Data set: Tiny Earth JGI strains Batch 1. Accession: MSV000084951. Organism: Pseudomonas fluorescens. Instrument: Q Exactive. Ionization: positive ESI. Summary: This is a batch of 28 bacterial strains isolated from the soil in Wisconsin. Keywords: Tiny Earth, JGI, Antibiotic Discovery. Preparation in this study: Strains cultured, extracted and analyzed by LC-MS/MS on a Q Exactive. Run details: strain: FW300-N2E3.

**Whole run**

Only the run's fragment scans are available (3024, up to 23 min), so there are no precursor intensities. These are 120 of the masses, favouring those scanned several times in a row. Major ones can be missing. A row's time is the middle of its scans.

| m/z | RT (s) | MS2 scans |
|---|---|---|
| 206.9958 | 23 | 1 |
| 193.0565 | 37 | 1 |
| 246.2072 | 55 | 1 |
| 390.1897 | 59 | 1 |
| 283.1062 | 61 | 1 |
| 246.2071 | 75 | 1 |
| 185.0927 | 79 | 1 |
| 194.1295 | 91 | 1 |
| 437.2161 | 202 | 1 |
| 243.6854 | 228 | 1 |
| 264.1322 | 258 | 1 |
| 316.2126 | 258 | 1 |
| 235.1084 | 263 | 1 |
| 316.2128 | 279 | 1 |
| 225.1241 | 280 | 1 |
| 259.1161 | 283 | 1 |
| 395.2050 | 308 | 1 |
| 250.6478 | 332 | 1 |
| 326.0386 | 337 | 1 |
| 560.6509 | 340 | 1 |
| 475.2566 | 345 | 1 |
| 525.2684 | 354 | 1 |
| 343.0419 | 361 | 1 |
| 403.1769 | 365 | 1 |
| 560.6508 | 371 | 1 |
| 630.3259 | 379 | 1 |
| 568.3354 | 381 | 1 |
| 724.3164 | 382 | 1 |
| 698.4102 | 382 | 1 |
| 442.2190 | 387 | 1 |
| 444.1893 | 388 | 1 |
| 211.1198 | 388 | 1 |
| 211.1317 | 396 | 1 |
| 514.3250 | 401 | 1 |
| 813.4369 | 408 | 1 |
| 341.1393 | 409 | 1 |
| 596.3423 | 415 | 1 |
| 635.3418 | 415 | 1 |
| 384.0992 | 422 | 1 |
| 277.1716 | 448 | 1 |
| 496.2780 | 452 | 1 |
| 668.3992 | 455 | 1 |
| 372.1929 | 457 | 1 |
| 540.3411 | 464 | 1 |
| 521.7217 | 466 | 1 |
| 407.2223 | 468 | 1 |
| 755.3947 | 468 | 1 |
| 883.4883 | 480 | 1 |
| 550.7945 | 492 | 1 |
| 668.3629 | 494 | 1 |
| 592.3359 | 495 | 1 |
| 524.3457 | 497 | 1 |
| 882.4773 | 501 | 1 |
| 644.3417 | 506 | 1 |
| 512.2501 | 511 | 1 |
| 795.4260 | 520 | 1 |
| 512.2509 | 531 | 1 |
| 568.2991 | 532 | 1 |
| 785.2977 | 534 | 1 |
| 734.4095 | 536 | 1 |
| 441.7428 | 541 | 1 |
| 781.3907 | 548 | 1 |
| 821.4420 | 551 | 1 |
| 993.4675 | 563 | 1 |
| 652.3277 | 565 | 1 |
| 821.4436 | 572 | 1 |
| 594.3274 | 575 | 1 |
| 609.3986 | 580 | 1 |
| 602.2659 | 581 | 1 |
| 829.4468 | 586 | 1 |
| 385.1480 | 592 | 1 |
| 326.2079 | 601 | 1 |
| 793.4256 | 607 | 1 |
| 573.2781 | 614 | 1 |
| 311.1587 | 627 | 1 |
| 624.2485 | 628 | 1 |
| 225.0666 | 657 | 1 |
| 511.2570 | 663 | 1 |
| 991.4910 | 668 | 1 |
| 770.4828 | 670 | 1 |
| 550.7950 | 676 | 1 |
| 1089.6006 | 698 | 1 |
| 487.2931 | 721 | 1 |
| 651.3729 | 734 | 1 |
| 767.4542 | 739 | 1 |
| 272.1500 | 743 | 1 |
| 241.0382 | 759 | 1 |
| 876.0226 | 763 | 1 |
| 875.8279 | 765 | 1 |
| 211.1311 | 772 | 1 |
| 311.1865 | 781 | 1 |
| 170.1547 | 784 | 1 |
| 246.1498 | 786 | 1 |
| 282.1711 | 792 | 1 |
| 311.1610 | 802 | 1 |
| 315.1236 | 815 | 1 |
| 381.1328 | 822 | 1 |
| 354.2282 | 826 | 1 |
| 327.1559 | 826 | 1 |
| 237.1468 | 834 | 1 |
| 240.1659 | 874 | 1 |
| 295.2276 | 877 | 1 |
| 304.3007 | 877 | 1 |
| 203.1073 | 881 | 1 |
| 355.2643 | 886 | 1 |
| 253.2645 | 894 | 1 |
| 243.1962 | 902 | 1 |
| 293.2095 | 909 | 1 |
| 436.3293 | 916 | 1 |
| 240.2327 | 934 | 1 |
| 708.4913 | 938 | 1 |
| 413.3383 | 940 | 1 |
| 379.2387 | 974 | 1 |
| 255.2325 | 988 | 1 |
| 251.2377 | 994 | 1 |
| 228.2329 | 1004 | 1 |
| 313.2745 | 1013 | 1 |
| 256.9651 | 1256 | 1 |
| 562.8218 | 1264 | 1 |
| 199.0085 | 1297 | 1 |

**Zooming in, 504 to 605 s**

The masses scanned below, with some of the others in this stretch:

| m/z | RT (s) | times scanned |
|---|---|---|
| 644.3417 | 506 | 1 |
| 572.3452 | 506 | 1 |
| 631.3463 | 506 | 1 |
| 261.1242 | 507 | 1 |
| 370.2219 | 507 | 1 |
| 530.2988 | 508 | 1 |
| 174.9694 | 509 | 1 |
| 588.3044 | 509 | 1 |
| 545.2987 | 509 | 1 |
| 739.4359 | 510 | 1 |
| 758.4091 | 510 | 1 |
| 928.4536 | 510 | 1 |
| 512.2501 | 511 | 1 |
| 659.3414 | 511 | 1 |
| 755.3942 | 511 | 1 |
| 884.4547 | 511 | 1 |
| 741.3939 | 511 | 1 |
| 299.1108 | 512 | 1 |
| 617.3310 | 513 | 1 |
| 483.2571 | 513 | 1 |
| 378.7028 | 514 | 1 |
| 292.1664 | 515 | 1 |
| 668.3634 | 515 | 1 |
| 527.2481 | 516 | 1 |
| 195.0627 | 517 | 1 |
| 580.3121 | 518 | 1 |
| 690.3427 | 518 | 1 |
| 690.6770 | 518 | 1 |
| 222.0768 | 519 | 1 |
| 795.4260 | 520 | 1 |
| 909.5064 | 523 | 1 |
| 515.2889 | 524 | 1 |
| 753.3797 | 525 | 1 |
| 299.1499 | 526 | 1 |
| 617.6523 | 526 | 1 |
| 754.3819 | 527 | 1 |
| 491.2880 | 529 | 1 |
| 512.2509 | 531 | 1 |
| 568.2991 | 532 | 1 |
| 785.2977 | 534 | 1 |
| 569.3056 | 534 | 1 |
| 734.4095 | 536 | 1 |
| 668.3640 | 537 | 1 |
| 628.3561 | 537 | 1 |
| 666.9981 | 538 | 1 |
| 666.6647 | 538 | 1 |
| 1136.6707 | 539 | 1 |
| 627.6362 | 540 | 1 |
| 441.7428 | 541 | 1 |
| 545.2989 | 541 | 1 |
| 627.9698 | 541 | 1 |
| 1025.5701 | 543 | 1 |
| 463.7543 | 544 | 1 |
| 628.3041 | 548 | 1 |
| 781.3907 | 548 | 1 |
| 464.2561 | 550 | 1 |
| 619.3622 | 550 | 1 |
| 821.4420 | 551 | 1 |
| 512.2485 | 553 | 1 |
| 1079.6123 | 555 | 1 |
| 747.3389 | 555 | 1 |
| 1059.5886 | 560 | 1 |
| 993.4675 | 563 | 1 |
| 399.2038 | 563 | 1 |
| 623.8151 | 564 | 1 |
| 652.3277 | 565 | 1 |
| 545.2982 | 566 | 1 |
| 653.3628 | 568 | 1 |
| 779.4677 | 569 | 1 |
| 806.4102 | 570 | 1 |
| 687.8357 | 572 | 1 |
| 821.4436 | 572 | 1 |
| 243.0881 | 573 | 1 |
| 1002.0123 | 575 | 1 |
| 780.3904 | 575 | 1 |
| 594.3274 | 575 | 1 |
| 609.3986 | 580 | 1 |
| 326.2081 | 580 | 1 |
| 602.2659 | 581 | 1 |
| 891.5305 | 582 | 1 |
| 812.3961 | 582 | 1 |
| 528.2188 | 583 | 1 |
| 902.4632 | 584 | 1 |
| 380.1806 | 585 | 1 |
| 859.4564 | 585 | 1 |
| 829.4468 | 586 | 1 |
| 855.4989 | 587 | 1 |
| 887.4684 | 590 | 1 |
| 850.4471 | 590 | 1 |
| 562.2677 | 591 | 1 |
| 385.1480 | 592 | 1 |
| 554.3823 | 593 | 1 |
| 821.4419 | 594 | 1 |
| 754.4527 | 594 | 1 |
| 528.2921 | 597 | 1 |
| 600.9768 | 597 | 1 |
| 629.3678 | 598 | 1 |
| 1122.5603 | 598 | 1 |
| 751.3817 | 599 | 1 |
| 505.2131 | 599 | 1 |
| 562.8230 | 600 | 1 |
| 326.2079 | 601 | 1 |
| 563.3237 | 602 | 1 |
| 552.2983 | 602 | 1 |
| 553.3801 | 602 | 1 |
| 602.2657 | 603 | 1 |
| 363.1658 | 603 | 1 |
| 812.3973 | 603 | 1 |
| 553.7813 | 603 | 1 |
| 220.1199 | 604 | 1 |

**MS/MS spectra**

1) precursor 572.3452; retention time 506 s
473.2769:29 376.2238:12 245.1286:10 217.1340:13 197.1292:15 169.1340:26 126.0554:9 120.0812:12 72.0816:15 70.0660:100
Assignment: Assigned product ions: 473.2769 C25H37N4O5+, 169.1340 C9H17N2O+, 70.0660 C4H8N+. Ion C30H46N5O6+, likely [M+H]+ of C30H45N5O6; structure open. Likely class: Polypeptides.
Candidates for C30H45N5O6 [M+H]+, with the chance of each: CC(C)CC(NC(=O)C(Cc1ccccc1)NC(=O)C1CCCN1C(=O)C1CCCN1C(=O)C(N)C(C)C)C(=O)O, p=0.60; none of these, p=0.40

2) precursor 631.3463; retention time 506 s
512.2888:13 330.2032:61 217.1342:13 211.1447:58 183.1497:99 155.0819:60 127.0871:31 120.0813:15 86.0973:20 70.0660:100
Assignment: Assigned product ions: 330.2032 C15H28N3O5+, 183.1497 C10H19N2O+, 155.0819 C7H11N2O2+, 70.0660 C4H8N+. Ion C31H47N6O8+, likely [M+H]+ of C31H46N6O8; structure open.

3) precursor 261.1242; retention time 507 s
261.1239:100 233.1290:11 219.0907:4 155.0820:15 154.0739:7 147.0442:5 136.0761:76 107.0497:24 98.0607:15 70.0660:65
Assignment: Characteristic ions: 136.0761 tyrosine immonium, 70.0660 pyrrolinium (proline/pyrrolidine immonium). cyclo(tyrosyl-prolyl), C14H16N2O3, [M+H]+, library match (level 2). SMILES O=C1C(Cc2ccc(O)cc2)N=C(O)C2CCCN12

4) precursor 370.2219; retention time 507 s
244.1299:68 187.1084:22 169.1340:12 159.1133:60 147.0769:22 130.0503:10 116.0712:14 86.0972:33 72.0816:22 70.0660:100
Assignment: Small ions: 169.1340 C9H17N2O+, 159.1133 C7H15N2O2+, 147.0769 C5H11N2O3+, 116.0712 C5H10NO2+, 86.0972 C5H12N+. Possible markers: 86.0972 (leucine or isoleucine immonium).

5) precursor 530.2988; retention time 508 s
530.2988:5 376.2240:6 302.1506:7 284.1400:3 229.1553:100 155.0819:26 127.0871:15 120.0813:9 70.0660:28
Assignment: Fragments: 229.1553 C11H21N2O3+, 155.0819 C7H11N2O2+, 70.0660 C4H8N+. Ion C27H40N5O6+, likely [M+H]+ of C27H39N5O6; structure open. Likely class: Polypeptides.
Candidates for C27H39N5O6 [M+H]+, with the chance of each: CCC(C)C(NC(=O)C1CCCN1C(=O)C(Cc1ccccc1)NC(=O)C1CCCN1C(=O)CN)C(=O)O, p=0.49; CC(C)CC(NC(=O)C1CCCN1C(=O)C(Cc1ccccc1)NC(=O)C1CCCN1C(=O)CN)C(=O)O, p=0.21; none of these, p=0.30

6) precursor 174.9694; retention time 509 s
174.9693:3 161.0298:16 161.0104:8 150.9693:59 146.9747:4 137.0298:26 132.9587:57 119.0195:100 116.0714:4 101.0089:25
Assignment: Reads as iron adduct ion (FeC4H7O4+).

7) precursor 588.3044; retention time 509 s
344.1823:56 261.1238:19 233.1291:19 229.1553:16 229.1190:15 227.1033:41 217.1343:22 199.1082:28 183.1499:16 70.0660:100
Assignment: Peaks explained: 344.1823 C15H26N3O6+, 70.0660 C4H8N+. Ion C29H42N5O8+, likely [M+H]+ of C29H41N5O8; structure open. Likely class: Polypeptides.
Candidates for C29H41N5O8 [M+H]+, with the chance of each: CC(C)C(NC(=O)C(CCC(=O)O)NC(=O)C1CCCN1C(=O)C(Cc1ccccc1)NC(=O)C1CCCN1)C(=O)O (in silico), p=0.17; CC(C)C(NC(=O)C(CCC(=O)O)NC(=O)C1CCCN1C(=O)C1CCCN1C(=O)C(N)Cc1ccccc1)C(=O)O (in silico), p=0.05; none of these, p=0.78

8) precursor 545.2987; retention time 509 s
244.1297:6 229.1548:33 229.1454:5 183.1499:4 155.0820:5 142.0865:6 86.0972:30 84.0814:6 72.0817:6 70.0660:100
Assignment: Assigned ions: 229.1548 C11H21N2O3+, 86.0972 C5H12N+, 72.0817 C4H10N+, 70.0660 C4H8N+. Ion C28H41N4O7+, likely [M+H]+ of C28H40N4O7; structure open.
Candidates for C28H40N4O7 [M+H]+, with the chance of each: CCC(C)C(NC(=O)C1CCCN1C(=O)C(Cc1ccccc1)NC(=O)C1CCCN1C(=O)C(C)O)C(=O)O (in silico), p=0.07; CC(C)CC(NC(=O)C1CCCN1C(=O)C(Cc1ccccc1)NC(=O)C1CCCN1C(=O)C(C)O)C(=O)O (in silico), p=0.03; none of these, p=0.90

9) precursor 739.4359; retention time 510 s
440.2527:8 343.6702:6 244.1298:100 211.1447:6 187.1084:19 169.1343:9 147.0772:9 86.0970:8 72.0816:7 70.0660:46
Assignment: Fragment formulas: 244.1298 C10H18N3O4+, 187.1084 C8H15N2O3+, 70.0660 C4H8N+. Ion C34H59N8O10+, likely [M+H]+ of C34H58N8O10; structure open.

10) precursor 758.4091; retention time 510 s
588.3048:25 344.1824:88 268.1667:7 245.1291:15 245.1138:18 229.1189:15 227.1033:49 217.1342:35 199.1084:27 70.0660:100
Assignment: Assigned product ions: 588.3048 C29H42N5O8+, 344.1824 C15H26N3O6+, 227.1033 C10H15N2O4+, 217.1342 C13H17N2O+, 199.1084 C9H15N2O3+, 70.0660 C4H8N+. Ion C37H56N7O10+, likely [M+H]+ of C37H55N7O10; structure open.
Candidates for C37H55N7O10 [M+H]+, with the chance of each: CC(NC(=O)C(N)C(C)C)C(=O)N1CCCC1C(=O)NC(Cc1ccccc1)C(=O)N1CCCC1C(=O)NC(CCC(=O)O)C(=O)NC(C(=O)O)C(C)C (in silico), p=0.19; none of these, p=0.81

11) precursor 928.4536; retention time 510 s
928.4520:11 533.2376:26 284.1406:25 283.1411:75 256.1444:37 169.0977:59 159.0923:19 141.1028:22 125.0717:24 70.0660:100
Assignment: Small ions: 169.0977 C8H13N2O2+, 159.0923 C10H11N2+, 141.1028 C7H13N2O+, 125.0717 C6H9N2O+. Possible markers: 159.0923 (tryptophan immonium).

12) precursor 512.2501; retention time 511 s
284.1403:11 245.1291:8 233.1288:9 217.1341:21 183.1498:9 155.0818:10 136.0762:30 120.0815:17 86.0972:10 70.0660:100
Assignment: Small ions: 155.0818 C7H11N2O2+, 136.0762 C8H10NO+, 120.0815 C8H10N+, 86.0972 C5H12N+. Possible markers: 136.0762 (tyrosine immonium), 120.0815 (phenylalanine immonium).

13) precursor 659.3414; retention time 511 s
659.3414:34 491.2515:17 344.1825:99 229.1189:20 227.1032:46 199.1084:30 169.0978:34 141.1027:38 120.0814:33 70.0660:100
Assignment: Fragment formulas: 344.1825 C15H26N3O6+, 227.1032 C10H15N2O4+, 70.0660 C4H8N+. Ion C32H47N6O9+, likely [M+H]+ of C32H46N6O9; structure open.
Candidates for C32H46N6O9 [M+H]+, with the chance of each: CC(N)C(=O)N1CCCC1C(=O)NC(Cc1ccccc1)C(=O)N1CCCC1C(=O)NC(CCC(=O)O)C(=O)NC(C(=O)O)C(C)C (in silico), p=0.24; none of these, p=0.76

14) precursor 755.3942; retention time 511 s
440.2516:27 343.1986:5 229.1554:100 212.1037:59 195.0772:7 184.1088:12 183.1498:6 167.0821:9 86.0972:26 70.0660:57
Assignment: Fragments: 229.1554 C11H21N2O3+, 212.1037 C9H14N3O3+, 70.0660 C4H8N+. Ion C33H55N8O12+, likely [M+H]+ of C33H54N8O12; structure open.

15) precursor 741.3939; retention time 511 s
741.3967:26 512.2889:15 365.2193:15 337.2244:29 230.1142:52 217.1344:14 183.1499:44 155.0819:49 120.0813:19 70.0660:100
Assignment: Fragments: 230.1142 C9H16N3O4+, 70.0660 C4H8N+. Ion C36H53N8O9+, likely [M+H]+ of C36H52N8O9; structure open.
Candidates for C36H52N8O9 [M+H]+, with the chance of each: CCC(C)C(NC(=O)C1CCCN1C(=O)CNC(=O)C1CCCN1C(=O)C(N)Cc1ccccc1)C(=O)N1CCCC1C(=O)NC(CC(N)=O)C(=O)O, p=0.39; none of these, p=0.61

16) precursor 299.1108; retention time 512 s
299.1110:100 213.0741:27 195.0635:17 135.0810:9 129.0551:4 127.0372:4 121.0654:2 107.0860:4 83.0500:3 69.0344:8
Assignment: Peaks explained: 213.0741 C8H14NaO5+, 195.0635 C8H12NaO4+, 135.0810 C9H11O+, 69.0344 C4H5O+. Likely 3R-[3R-(3R-Hydroxybutyryloxy)-butyryloxy)buteric acid, CC(O)CC(=O)OC(C)CC(=O)OC(C)CC(=O)O (C12H20O7, [M+Na]+).
Candidates for C12H20O7 [M+Na]+, with the chance of each: 3R-[3R-(3R-Hydroxybutyryloxy)-butyryloxy)buteric acid, CC(O)CC(=O)OC(C)CC(=O)OC(C)CC(=O)O, p=0.71; none of these, p=0.29

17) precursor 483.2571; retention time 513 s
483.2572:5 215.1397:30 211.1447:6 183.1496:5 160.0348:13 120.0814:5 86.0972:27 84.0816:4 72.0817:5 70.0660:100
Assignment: Small ions: 120.0814 C8H10N+, 86.0972 C5H12N+. Possible markers: 86.0972 (leucine or isoleucine immonium).

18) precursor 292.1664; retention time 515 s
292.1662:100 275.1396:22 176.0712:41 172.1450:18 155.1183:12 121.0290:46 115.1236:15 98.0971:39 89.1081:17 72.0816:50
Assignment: Neutral losses: NH3 to 275.1396. Fragments: 176.0712 C10H10NO2+, 121.0290 C7H5O2+, 72.0816 C4H10N+. Ion C15H22N3O3+, likely [M+H]+ of C15H21N3O3; structure open.
Candidates for C15H21N3O3 [M+H]+, with the chance of each: CC1OC(c2ccccc2O)=NC1C(=O)NCCCCN (in silico), p=0.10; none of these, p=0.90

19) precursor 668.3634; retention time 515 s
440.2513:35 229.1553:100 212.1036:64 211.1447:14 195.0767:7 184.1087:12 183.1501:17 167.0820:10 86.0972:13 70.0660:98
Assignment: Fragments: 229.1553 C11H21N2O3+, 212.1036 C9H14N3O3+, 183.1501 C10H19N2O+, 70.0660 C4H8N+. Ion C30H50N7O10+, likely [M+H]+ of C30H49N7O10; structure open.

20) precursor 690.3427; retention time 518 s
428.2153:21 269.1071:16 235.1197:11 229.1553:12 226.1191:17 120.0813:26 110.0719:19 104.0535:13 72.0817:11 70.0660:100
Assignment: Elutes with scan 19, and the two masses fit one molecule, C30H49N7O10, as [M+H]+ there and [M+Na]+ here. Going by this scan only: Tentative composition C30H52N5O11S+. The call may need more than this one scan.

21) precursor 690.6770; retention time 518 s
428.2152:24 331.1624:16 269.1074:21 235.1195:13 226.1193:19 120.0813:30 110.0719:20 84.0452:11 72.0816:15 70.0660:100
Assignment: Small ions: 120.0813 C8H10N+, 110.0719 C5H8N3+, 84.0452 C4H6NO+. Possible markers: 120.0813 (phenylalanine immonium), 110.0719 (histidine immonium).

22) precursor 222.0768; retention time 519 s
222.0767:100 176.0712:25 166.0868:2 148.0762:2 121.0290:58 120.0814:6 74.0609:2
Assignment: Peaks explained: 176.0712 C10H10NO2+, 121.0290 C7H5O2+, 120.0814 C8H10N+. Ion C11H12NO4+, likely [M+H]+ of C11H11NO4; structure open. Likely class: Carboxylic acids and derivatives.
Candidates for C11H11NO4 [M+H]+, with the chance of each: Vulnibactin 2, CC1OC(c2ccccc2O)=NC1C(=O)O, p=0.39; CC1(C(=O)O)COC(c2ccccc2O)=N1, p=0.23; none of these, p=0.38

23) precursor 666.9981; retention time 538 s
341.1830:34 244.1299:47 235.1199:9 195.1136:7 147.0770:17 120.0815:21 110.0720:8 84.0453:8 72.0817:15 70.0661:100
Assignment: Small ions: 147.0770 C5H11N2O3+, 120.0815 C8H10N+, 110.0720 C5H8N3+, 84.0453 C4H6NO+. Possible markers: 120.0815 (phenylalanine immonium).

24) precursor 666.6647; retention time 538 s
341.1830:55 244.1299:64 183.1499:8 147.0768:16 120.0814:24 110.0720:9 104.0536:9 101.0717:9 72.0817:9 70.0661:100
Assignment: Small ions: 147.0768 C5H11N2O3+, 120.0814 C8H10N+, 110.0720 C5H8N3+, 101.0717 C4H9N2O+. Possible markers: 120.0814 (phenylalanine immonium).

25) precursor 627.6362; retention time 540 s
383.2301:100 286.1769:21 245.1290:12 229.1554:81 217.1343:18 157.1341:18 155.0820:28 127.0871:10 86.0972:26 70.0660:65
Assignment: Small ions: 157.1341 C8H17N2O+, 155.0820 C7H11N2O2+, 127.0871 C6H11N2O+, 86.0972 C5H12N+. Possible markers: 86.0972 (leucine or isoleucine immonium).

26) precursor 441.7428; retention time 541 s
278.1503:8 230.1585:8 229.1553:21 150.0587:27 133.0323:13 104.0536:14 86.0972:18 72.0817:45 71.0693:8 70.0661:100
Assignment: Small ions: 86.0972 C5H12N+. Possible markers: 86.0972 (leucine or isoleucine immonium).

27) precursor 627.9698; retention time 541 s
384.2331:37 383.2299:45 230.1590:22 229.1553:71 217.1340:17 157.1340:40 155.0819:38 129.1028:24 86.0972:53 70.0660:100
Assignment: Small ions: 157.1340 C8H17N2O+, 155.0819 C7H11N2O2+, 129.1028 C6H13N2O+, 86.0972 C5H12N+. Possible markers: 86.0972 (leucine or isoleucine immonium).

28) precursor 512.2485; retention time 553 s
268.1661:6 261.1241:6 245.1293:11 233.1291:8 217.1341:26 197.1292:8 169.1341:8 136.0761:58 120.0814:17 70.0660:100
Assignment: Small ions: 169.1341 C9H17N2O+, 136.0761 C8H10NO+, 120.0814 C8H10N+. Possible markers: 136.0761 (tyrosine immonium), 120.0814 (phenylalanine immonium).

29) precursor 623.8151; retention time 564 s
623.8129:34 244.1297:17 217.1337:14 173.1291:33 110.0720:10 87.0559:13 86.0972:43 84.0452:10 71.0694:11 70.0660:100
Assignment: Small ions: 173.1291 C8H17N2O2+, 110.0720 C5H8N3+, 87.0559 C3H7N2O+, 86.0972 C5H12N+, 84.0452 C4H6NO+. Possible markers: 86.0972 (leucine or isoleucine immonium).

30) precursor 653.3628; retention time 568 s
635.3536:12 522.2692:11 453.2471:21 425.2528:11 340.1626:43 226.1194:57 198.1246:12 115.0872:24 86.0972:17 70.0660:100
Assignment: Neutral losses: H2O to 635.3536. Fragments: 226.1194 C10H16N3O3+, 70.0660 C4H8N+. Ion C29H49N8O9+, likely [M+H]+ of C29H48N8O9; structure open.

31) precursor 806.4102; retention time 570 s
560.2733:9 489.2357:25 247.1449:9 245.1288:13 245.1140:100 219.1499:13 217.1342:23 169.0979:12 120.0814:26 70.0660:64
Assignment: Assigned ions: 245.1140 C10H17N2O5+, 120.0814 C8H10N+, 70.0660 C4H8N+. Likely CC(NC(=O)C(NC(=O)C(N)Cc1ccccc1)C(C)C)C(=O)N1CCCC1C(=O)NC(Cc1ccccc1)C(=O)N1CCCC1C(=O)NC(CCC(=O)O)C(=O)O or a close isomer (C41H55N7O10, [M+H]+). Likely class: Carboxylic acids and derivatives.

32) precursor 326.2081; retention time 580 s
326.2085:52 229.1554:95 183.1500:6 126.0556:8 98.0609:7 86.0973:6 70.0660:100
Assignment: Assigned ions: 229.1554 C11H21N2O3+, 183.1500 C10H19N2O+, 126.0556 C6H8NO2+, 98.0609 C5H8NO+, 86.0973 C5H12N+, 70.0660 C4H8N+. Tentatively Pro-Pro-Ile, CCC(C)C(NC(=O)C1CCCN1C(=O)C1CCCN1)C(=O)O or a related isomer (C16H27N3O4, [M+H]+).
Candidates for C16H27N3O4 [M+H]+, with the chance of each: Pro-Pro-Ile, CCC(C)C(NC(=O)C1CCCN1C(=O)C1CCCN1)C(=O)O, p=0.05; Pro-Pro-Leu, CC(C)CC(NC(=O)C1CCCN1C(=O)C1CCCN1)C(=O)O, p=0.05; none of these, p=0.90

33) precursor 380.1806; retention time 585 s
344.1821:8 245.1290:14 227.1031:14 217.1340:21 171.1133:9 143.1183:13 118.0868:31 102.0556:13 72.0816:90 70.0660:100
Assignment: Small ions: 171.1133 C8H15N2O2+, 143.1183 C7H15N2O+, 118.0868 C5H12NO2+, 102.0556 C4H8NO2+.

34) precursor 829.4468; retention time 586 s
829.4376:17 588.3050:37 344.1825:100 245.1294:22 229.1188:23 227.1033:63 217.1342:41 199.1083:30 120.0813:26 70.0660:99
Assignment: Assigned product ions: 344.1825 C15H26N3O6+, 70.0660 C4H8N+. Tentative composition C40H61N8O11+.

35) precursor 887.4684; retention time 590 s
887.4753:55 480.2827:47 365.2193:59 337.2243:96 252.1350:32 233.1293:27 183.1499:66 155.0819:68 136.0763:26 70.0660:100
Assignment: Small ions: 155.0819 C7H11N2O2+, 136.0763 C8H10NO+. Possible markers: 136.0763 (tyrosine immonium).

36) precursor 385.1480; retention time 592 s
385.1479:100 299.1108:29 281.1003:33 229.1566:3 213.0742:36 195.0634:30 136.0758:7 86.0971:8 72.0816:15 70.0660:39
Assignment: Small ions: 136.0758 C8H10NO+, 86.0971 C5H12N+. Possible markers: 136.0758 (tyrosine immonium), 86.0971 (leucine or isoleucine immonium).

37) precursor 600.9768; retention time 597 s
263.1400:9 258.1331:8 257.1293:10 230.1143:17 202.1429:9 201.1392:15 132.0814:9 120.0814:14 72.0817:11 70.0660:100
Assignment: Small ions: 132.0814 C9H10N+, 120.0814 C8H10N+.

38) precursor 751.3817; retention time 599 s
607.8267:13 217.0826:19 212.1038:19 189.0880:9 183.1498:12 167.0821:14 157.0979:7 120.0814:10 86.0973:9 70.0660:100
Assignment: Small ions: 167.0821 C8H11N2O2+, 157.0979 C7H13N2O2+, 120.0814 C8H10N+, 86.0973 C5H12N+.

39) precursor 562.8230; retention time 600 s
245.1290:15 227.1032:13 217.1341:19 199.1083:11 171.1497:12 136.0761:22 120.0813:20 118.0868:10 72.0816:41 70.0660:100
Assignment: Small ions: 171.1497 C9H19N2O+, 136.0761 C8H10NO+, 120.0813 C8H10N+, 118.0868 C5H12NO2+. Possible markers: 136.0761 (tyrosine immonium), 120.0813 (phenylalanine immonium).

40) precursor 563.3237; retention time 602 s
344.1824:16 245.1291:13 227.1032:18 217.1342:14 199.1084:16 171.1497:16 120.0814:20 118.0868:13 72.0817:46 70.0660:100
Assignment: Small ions: 171.1497 C9H19N2O+, 120.0814 C8H10N+, 118.0868 C5H12NO2+. Possible markers: 120.0814 (phenylalanine immonium).

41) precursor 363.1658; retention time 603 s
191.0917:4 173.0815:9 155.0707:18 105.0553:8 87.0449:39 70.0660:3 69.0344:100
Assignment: Fragment formulas: 173.0815 C8H13O4+, 155.0707 C8H11O3+, 87.0449 C4H7O2+, 69.0344 C4H5O+. Likely CC(O)CC(=O)OC(C)CC(=O)OC(C)CC(=O)OC(C)CC(=O)O (C16H26O9, [M+H]+). Likely class: Carboxylic acids and derivatives.
Candidates for C16H26O9 [M+H]+, with the chance of each: CC(O)CC(=O)OC(C)CC(=O)OC(C)CC(=O)OC(C)CC(=O)O, p=0.72; none of these, p=0.28

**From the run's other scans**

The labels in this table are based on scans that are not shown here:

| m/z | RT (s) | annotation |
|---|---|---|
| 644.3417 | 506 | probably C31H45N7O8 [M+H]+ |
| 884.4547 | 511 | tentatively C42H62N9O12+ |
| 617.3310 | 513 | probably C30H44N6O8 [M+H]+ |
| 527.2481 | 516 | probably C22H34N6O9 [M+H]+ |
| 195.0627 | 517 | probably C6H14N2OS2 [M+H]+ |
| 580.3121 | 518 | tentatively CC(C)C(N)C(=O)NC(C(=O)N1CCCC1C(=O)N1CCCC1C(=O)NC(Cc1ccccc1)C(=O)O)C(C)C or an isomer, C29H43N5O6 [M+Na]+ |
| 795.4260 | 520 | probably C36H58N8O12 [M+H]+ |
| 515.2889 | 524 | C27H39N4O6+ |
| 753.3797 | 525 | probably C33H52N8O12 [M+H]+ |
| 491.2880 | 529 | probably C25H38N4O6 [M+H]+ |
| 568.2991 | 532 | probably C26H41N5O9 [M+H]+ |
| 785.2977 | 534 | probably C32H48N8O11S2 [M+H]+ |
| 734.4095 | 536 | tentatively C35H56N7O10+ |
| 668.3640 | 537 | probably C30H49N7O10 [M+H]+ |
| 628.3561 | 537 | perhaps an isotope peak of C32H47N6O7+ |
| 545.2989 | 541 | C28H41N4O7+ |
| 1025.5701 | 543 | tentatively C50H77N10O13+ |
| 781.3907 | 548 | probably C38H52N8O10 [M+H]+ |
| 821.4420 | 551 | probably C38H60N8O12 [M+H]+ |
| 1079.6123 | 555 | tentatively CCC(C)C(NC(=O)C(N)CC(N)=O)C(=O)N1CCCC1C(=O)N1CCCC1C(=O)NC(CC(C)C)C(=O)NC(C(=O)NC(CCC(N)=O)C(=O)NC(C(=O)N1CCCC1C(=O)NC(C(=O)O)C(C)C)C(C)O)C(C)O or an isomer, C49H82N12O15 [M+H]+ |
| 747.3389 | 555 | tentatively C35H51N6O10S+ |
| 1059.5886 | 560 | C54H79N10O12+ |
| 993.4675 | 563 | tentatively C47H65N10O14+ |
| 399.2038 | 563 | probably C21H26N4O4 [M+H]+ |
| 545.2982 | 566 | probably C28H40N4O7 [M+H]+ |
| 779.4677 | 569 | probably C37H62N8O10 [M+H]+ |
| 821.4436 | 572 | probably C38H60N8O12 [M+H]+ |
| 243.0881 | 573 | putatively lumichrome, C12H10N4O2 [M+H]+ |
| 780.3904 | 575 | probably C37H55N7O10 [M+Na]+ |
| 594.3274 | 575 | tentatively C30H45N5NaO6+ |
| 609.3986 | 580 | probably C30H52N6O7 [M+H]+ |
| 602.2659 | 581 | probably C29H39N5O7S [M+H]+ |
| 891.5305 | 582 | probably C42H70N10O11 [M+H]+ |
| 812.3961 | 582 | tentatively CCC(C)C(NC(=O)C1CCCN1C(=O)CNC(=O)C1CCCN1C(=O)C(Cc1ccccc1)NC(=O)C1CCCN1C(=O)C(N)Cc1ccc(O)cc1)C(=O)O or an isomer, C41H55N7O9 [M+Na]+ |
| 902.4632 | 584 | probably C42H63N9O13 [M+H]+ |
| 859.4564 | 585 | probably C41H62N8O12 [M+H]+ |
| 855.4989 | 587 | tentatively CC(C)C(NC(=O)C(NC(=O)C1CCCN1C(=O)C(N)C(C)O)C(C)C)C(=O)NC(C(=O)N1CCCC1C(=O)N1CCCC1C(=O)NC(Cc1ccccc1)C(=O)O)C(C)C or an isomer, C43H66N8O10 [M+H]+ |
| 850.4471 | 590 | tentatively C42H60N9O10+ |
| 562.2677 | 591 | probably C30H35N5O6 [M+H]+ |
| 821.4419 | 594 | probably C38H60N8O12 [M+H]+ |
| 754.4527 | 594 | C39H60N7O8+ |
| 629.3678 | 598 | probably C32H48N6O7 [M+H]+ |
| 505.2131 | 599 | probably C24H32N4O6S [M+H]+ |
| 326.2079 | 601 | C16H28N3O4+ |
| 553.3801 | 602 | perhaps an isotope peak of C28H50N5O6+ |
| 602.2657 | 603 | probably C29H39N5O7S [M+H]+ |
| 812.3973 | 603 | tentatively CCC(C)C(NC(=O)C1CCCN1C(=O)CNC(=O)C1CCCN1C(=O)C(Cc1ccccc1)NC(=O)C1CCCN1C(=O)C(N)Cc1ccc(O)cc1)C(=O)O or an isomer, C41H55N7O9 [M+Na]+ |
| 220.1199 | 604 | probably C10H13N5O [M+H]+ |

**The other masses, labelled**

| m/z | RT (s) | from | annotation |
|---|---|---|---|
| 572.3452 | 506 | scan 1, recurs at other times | probably C30H45N5O6 [M+H]+ (perhaps background, or a peak's tail) |
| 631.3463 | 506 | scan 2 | probably C31H46N6O8 [M+H]+ |
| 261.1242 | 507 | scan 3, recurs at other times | putatively cyclo(tyrosyl-prolyl), C14H16N2O3 [M+H]+ (perhaps background, or a peak's tail) |
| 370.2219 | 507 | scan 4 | unknown |
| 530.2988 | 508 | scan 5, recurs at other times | probably C27H39N5O6 [M+H]+ (perhaps background, or a peak's tail) |
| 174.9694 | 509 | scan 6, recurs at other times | probably an iron adduct ion (perhaps background, or a peak's tail) |
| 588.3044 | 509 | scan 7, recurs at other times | probably C29H41N5O8 [M+H]+ (perhaps background, or a peak's tail) |
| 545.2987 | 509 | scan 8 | probably C28H40N4O7 [M+H]+ |
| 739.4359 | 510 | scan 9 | probably C34H58N8O10 [M+H]+ |
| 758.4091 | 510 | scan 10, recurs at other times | probably C37H55N7O10 [M+H]+ (perhaps background, or a peak's tail) |
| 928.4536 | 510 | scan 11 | unknown |
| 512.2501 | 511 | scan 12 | unknown |
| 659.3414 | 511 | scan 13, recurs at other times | probably C32H46N6O9 [M+H]+ (perhaps background, or a peak's tail) |
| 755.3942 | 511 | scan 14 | probably C33H54N8O12 [M+H]+ |
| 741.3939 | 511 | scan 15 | probably C36H52N8O9 [M+H]+ |
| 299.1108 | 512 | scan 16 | likely 3R-[3R-(3R-Hydroxybutyryloxy)-butyryloxy)buteric acid, C12H20O7 [M+Na]+ |
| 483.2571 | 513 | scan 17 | unknown |
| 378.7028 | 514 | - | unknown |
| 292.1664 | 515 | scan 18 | probably C15H21N3O3 [M+H]+ |
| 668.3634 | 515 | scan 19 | probably C30H49N7O10 [M+H]+ |
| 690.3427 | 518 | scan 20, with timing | tentatively C30H52N5O11S+, though it may just be [M+Na]+ of the molecule that gives 668.3634 (C30H49N7O10) |
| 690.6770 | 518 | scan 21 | unknown |
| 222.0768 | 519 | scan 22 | probably C11H11NO4 [M+H]+ |
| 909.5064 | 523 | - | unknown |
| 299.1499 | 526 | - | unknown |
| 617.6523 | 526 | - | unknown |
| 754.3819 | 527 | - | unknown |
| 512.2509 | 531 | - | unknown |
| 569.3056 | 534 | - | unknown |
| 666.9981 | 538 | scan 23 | unknown |
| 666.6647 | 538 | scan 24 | unknown |
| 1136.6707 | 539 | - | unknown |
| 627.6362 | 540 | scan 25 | unknown |
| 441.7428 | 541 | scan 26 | unknown |
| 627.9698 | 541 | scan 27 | unknown |
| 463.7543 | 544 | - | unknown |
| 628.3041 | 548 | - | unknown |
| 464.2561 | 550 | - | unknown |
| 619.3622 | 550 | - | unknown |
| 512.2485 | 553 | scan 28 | unknown |
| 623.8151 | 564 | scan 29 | unknown |
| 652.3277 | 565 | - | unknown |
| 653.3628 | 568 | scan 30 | probably C29H48N8O9 [M+H]+ |
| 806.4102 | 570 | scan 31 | likely CC(NC(=O)C(NC(=O)C(N)Cc1ccccc1)C(C)C)C(=O)N1CCCC1C(=O)NC(Cc1ccccc1)C(=O)N1CCCC1C(=O)NC(CCC(=O)O)C(=O)O or an isomer, C41H55N7O10 [M+H]+ |
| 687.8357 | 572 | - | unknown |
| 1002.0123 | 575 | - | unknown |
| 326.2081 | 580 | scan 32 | tentatively Pro-Pro-Ile or an isomer, C16H27N3O4 [M+H]+ |
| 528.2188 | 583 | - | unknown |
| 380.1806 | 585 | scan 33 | unknown |
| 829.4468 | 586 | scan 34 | tentatively C40H61N8O11+ |
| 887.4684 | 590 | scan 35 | unknown |
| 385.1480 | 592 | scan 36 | unknown |
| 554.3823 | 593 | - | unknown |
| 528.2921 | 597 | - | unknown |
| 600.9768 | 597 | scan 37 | unknown |
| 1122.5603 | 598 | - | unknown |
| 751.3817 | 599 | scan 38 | unknown |
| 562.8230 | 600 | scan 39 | unknown |
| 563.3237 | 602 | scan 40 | unknown |
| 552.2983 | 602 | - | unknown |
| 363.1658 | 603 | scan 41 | likely CC(O)CC(=O)OC(C)CC(=O)OC(C)CC(=O)OC(C)CC(=O)O, C16H26O9 [M+H]+ |
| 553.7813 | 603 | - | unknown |